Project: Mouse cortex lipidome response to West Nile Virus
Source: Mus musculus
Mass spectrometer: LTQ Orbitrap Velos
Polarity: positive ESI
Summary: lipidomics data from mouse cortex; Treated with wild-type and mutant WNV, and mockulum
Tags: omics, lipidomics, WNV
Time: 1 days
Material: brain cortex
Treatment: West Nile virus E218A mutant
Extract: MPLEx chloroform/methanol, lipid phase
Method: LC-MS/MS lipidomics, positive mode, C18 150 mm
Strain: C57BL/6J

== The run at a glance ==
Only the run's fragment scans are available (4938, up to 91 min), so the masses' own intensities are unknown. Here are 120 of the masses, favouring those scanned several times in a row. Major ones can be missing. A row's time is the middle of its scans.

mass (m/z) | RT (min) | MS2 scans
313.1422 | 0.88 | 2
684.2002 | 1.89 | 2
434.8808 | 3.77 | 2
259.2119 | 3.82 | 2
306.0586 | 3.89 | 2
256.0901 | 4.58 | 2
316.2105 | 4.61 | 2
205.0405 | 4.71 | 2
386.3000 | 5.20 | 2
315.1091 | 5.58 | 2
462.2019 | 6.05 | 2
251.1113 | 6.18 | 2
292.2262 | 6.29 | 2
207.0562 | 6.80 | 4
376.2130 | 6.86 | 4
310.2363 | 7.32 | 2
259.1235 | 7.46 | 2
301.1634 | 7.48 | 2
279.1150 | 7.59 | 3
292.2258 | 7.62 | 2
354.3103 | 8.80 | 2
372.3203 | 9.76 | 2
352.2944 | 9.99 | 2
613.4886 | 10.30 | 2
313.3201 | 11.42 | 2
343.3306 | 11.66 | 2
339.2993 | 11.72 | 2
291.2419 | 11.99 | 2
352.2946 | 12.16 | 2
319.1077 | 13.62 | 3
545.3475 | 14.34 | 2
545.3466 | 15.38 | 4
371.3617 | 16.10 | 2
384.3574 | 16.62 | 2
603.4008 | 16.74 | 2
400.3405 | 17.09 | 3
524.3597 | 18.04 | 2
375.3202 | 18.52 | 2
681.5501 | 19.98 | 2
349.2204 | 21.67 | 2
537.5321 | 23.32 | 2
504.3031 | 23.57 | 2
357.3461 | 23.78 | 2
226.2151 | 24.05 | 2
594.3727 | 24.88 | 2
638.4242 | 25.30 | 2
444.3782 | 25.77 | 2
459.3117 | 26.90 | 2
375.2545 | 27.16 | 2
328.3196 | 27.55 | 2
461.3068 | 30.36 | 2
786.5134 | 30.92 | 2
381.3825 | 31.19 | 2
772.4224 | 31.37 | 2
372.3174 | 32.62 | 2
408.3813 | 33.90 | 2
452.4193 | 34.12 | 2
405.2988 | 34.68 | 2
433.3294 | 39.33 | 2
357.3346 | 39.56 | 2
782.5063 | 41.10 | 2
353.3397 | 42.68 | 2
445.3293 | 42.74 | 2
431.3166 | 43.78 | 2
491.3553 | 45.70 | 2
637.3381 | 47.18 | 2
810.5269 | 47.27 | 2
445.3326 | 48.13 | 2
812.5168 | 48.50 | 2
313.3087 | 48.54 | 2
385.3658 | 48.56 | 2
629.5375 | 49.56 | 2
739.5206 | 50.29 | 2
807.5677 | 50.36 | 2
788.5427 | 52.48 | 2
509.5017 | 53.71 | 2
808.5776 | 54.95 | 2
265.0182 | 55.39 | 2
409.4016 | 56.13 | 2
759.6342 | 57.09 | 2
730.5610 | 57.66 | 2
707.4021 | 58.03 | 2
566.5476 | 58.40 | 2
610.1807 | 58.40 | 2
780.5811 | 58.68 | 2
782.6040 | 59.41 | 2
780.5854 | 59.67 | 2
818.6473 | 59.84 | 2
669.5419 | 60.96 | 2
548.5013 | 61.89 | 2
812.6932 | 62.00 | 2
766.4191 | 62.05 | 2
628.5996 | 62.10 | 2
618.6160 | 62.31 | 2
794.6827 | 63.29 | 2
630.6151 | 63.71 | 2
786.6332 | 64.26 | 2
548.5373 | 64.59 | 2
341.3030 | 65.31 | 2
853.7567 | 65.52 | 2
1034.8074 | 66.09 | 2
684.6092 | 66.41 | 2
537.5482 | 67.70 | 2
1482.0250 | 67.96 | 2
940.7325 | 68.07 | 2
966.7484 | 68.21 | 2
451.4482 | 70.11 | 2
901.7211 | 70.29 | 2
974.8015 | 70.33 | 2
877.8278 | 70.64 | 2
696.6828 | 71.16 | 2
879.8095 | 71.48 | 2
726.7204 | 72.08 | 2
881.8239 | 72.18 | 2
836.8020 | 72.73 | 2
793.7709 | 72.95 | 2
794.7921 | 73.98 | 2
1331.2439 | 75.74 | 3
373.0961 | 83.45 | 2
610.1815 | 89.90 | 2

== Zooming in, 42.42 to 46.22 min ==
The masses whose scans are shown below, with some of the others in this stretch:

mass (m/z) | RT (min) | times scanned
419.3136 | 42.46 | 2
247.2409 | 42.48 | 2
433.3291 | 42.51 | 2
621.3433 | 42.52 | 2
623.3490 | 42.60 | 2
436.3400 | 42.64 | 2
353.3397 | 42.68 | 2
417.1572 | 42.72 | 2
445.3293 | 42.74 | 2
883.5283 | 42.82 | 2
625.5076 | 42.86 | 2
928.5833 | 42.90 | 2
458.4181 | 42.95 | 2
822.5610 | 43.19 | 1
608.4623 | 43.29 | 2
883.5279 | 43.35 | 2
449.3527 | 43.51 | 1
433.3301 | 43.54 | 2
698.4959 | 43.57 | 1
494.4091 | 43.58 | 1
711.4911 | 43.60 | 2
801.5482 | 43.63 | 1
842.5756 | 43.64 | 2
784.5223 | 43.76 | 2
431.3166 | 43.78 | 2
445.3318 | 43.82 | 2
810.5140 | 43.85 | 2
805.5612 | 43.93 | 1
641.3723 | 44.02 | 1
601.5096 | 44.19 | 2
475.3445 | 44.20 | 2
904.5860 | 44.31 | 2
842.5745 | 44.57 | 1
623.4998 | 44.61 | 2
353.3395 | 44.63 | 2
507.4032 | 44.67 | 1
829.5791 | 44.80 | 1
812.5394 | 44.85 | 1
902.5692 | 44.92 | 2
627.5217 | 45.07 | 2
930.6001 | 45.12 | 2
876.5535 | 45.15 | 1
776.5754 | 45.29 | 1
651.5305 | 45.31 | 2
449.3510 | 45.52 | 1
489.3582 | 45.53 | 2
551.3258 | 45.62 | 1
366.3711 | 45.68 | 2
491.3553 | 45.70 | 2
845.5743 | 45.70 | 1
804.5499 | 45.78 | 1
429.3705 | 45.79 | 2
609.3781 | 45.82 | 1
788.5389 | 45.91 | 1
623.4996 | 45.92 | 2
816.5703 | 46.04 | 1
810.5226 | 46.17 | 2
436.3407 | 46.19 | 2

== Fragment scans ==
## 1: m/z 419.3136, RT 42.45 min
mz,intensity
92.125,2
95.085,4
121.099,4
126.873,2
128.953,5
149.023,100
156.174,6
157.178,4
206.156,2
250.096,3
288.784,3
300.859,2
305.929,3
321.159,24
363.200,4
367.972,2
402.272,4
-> Ion C26H43O4+, likely [M+H]+ of C26H42O4; structure open. This scan alone may not settle the call. (p = 0.84)

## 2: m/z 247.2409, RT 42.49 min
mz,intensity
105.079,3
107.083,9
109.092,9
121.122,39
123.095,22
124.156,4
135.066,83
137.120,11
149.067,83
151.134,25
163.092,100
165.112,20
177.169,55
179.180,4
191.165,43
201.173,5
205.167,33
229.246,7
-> Composition C18H31+; not identified further. This scan alone may not settle the call. Much of the strong signal is not assigned to this ion.

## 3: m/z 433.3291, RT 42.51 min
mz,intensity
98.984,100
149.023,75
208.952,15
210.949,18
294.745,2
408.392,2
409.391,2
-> Tentative composition C27H45O4+. Much of the strong signal is not assigned to this ion.

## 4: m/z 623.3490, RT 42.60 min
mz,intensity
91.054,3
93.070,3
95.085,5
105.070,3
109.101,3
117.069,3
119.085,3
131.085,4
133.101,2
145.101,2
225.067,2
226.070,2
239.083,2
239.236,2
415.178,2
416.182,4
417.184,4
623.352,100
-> By mass alone: 131.085 C10H11+, 119.085 C9H11+, 109.101 C8H13+, 95.085 C7H11+, 91.054 C7H7+. Often a marker: 91.054 (benzyl or tropylium); isomers are possible. No confident formula. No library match.

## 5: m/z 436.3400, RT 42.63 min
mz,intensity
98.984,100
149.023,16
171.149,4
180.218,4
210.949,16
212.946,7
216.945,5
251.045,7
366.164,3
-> Tentative composition C26H46NO4+. Much of the strong signal is not assigned to this ion.

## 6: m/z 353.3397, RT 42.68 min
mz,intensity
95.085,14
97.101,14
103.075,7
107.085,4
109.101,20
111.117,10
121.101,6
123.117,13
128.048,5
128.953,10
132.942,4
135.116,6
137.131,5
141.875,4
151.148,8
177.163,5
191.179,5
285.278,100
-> Mass differences fit C5H8 to 285.278. Ion C23H45O2+, likely [M+H]+ of C23H44O2; structure open. (p = 0.88)

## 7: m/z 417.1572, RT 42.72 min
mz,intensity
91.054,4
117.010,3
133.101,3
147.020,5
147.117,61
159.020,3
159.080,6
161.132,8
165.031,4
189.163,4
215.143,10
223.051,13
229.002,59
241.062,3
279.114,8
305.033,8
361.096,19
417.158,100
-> Mass differences fit C4H8 to 361.096. Tentatively CC(C)(C)c1ccc(OP2OCC3(COP(O)OC3)CO2)c(C(C)(C)C)c1 or a related isomer (C19H30O6P2, [M+H]+). (p = 0.51).
Ranked candidates for C19H30O6P2 [M+H]+: CC(C)(C)c1ccc(OP2OCC3(COP(O)OC3)CO2)c(C(C)(C)C)c1 0.35; none of these 0.65

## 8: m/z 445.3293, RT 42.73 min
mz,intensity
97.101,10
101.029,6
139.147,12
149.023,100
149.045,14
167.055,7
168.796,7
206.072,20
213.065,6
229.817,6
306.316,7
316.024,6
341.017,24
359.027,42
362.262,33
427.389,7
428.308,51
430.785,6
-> Tentative composition C28H45O4+. This scan alone may not settle the call.

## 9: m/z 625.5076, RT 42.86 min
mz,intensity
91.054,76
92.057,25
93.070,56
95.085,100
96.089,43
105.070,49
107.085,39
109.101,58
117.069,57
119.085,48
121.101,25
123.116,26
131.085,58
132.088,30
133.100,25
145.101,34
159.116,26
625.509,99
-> By mass alone: 131.085 C10H11+, 117.069 C9H9+, 109.101 C8H13+, 95.085 C7H11+, 91.054 C7H7+. Often a marker: 91.054 (benzyl or tropylium); isomers are possible. No confident formula. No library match.

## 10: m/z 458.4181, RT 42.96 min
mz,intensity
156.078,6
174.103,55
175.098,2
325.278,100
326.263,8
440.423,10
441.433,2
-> Composition C27H56NO4+; not identified further. This scan alone may not settle the call.

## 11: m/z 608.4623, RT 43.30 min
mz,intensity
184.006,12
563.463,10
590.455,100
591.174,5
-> Mass differences fit H2O to 590.455. Probably LPC 24:0, C32H66NO7P, as [M+H]+. (p = 0.80)

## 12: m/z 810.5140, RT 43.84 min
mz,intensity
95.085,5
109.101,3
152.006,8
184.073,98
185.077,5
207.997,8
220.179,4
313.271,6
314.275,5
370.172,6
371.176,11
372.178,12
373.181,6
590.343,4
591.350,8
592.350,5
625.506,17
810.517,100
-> Tentatively the lipid PS 38:6 (C44H74NO10P, [M+H]+). What was isolated is the M+2 isotope of that ion. (p = 0.69)

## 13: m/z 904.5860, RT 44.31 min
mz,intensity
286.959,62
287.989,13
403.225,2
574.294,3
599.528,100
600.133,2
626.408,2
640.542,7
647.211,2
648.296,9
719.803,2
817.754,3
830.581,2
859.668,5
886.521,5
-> Tentative composition C47H87NO13P+. (p = 0.51)

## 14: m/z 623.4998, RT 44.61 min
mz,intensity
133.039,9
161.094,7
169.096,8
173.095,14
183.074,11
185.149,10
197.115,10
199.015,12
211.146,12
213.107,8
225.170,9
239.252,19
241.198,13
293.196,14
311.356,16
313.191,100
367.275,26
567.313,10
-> Composition C41H67O4+; not identified further. This scan alone may not settle the call. Much of the strong signal is not assigned to this ion.

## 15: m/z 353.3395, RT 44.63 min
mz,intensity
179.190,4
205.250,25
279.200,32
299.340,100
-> Tentative composition C23H45O2+. This scan alone may not settle the call.

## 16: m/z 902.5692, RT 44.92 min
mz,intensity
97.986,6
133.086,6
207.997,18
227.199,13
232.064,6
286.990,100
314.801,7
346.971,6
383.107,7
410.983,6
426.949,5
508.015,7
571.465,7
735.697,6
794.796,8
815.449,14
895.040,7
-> Probably PI 38:5, C47H81O13P, as [M+NH4]+. This ion alone may not settle the call. (p = 0.86)

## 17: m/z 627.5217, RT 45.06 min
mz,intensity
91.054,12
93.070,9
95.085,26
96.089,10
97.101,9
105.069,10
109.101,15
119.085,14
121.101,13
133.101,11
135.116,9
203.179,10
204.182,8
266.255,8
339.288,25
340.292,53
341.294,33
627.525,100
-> By mass alone: 121.101 C9H13+, 119.085 C9H11+, 109.101 C8H13+, 95.085 C7H11+, 91.054 C7H7+. Often a marker: 91.054 (benzyl or tropylium); isomers are possible. No confident formula. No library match.

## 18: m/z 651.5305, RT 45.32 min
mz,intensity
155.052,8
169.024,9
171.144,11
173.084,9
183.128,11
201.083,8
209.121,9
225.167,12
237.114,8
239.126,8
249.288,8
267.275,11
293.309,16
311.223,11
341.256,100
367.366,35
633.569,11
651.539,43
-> Composition C43H71O4+; not identified further. This scan alone may not settle the call. Much of the strong signal is not assigned to this ion.

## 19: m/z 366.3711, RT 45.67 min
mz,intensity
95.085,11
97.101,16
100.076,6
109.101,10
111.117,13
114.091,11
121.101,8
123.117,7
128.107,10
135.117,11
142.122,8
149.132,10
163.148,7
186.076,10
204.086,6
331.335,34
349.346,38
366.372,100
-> Ion C24H48NO+, likely [M+H]+ of C24H47NO; structure open. (p = 0.98)

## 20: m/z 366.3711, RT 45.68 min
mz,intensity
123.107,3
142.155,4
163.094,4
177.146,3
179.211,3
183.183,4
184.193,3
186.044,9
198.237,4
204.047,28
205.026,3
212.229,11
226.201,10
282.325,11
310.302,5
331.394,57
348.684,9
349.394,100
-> Composition C24H48NO+; not identified further. This scan alone may not settle the call. Much of the strong signal is not assigned to this ion.

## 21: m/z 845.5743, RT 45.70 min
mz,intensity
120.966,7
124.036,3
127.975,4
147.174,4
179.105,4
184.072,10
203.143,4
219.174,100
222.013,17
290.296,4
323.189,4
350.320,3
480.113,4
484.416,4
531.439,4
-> Tentative composition C48H82N2O8P+. This ion alone may not settle the call. (p = 0.59)

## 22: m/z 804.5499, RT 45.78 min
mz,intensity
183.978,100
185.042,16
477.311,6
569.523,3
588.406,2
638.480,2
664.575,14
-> Tentative composition C46H79NO8P+. This scan alone may not settle the call.

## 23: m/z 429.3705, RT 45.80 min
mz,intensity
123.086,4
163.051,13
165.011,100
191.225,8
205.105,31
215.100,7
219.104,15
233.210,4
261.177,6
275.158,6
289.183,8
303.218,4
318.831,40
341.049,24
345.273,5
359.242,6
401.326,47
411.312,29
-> Composition C29H49O2+; not identified further. This scan alone may not settle the call. Much of the strong signal is not assigned to this ion.

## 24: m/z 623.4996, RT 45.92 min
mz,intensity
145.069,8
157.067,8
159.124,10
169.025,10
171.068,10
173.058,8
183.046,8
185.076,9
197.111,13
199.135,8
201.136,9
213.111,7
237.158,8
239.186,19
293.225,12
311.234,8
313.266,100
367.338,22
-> Composition C41H67O4+; not identified further. This scan alone may not settle the call. Much of the strong signal is not assigned to this ion.

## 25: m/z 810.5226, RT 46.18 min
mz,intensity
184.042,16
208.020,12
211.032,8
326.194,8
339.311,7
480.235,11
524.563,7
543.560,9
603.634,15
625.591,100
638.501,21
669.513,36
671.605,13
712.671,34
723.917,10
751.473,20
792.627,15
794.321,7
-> Tentative composition C44H77NO10P+. (p = 0.66).
Ranked candidates for C44H76NO10P [M+H]+: PE(DiMe(11,3)/MonoMe(11,3)), CCCc1cc(C)c(CCCCCCCCCCC(=O)OC(COC(=O)CCCCCCCCCCc2oc(CCC)c(C)c2C)COP(=O)(O)OCCN)o1 0.06; PE(DiMe(11,3)/MonoMe(9,5)), CCCCCc1cc(C)c(CCCCCCCCC(=O)OC(COC(=O)CCCCCCCCCCc2oc(CCC)c(C)c2C)COP(=O)(O)OCCN)o1 0.04; PE(DiMe(9,3)/MonoMe(11,5)), CCCCCc1cc(C)c(CCCCCCCCCCC(=O)OC(COC(=O)CCCCCCCCc2oc(CCC)c(C)c2C)COP(=O)(O)OCCN)o1 0.04; none of these 0.86

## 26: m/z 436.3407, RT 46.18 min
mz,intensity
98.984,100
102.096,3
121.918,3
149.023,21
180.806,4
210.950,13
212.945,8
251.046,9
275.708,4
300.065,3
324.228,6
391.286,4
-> Tentative composition C26H46NO4+. Much of the strong signal is not assigned to this ion.

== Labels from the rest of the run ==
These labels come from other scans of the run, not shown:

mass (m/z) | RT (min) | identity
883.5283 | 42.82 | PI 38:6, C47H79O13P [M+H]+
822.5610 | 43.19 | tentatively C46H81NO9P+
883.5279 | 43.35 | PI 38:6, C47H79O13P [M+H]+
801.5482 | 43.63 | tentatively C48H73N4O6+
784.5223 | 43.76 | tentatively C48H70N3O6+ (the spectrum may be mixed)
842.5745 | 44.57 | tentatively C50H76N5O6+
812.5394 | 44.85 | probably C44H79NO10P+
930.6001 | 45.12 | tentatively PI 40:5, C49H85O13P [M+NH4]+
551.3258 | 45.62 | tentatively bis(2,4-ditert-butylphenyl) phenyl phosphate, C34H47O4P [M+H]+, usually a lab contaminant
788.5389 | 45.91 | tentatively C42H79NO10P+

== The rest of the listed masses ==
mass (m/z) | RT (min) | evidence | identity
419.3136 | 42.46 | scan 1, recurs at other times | probably C26H42O4 [M+H]+ (perhaps background, or a peak's tail)
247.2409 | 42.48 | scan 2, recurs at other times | probably C18H31+ (the spectrum may be mixed) (perhaps background, or a peak's tail)
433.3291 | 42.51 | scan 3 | tentatively C27H45O4+ (the spectrum may be mixed)
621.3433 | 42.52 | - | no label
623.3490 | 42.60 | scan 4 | no label
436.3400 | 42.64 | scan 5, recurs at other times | tentatively C26H46NO4+ (the spectrum may be mixed) (perhaps background, or a peak's tail)
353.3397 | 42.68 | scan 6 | probably C23H44O2 [M+H]+
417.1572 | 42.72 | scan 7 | tentatively CC(C)(C)c1ccc(OP2OCC3(COP(O)OC3)CO2)c(C(C)(C)C)c1 or an isomer, C19H30O6P2 [M+H]+, usually a lab contaminant
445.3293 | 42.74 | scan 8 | tentatively C28H45O4+
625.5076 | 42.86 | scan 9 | no label
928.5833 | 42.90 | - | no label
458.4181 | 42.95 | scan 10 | probably C27H56NO4+
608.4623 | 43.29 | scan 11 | likely LPC 24:0, C32H66NO7P [M+H]+
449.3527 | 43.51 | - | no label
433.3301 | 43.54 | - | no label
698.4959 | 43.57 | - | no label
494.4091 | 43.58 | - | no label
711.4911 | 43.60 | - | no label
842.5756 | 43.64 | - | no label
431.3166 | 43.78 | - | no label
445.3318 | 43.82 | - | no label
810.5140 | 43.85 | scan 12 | perhaps an isotope peak of C44H75NO10P+
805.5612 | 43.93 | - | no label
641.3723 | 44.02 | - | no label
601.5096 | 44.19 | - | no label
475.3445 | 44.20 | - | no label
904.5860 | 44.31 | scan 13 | tentatively C47H87NO13P+
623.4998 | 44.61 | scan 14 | probably C41H67O4+ (the spectrum may be mixed)
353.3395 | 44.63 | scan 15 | tentatively C23H45O2+
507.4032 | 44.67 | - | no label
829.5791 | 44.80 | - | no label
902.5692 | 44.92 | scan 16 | likely PI 38:5, C47H81O13P [M+NH4]+
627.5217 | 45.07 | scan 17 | no label
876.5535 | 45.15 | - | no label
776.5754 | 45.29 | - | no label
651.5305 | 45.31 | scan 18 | probably C43H71O4+ (the spectrum may be mixed)
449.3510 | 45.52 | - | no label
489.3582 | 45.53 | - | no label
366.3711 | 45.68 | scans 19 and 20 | probably C24H47NO [M+H]+
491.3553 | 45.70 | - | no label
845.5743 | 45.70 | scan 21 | tentatively C48H82N2O8P+
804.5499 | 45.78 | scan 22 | tentatively C46H79NO8P+
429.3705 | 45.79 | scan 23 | probably C29H49O2+ (the spectrum may be mixed)
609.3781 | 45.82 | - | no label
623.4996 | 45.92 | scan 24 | probably C41H67O4+ (the spectrum may be mixed)
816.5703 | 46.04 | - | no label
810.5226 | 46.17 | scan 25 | tentatively C44H77NO10P+
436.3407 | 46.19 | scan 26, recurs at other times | tentatively C26H46NO4+ (the spectrum may be mixed) (perhaps background, or a peak's tail)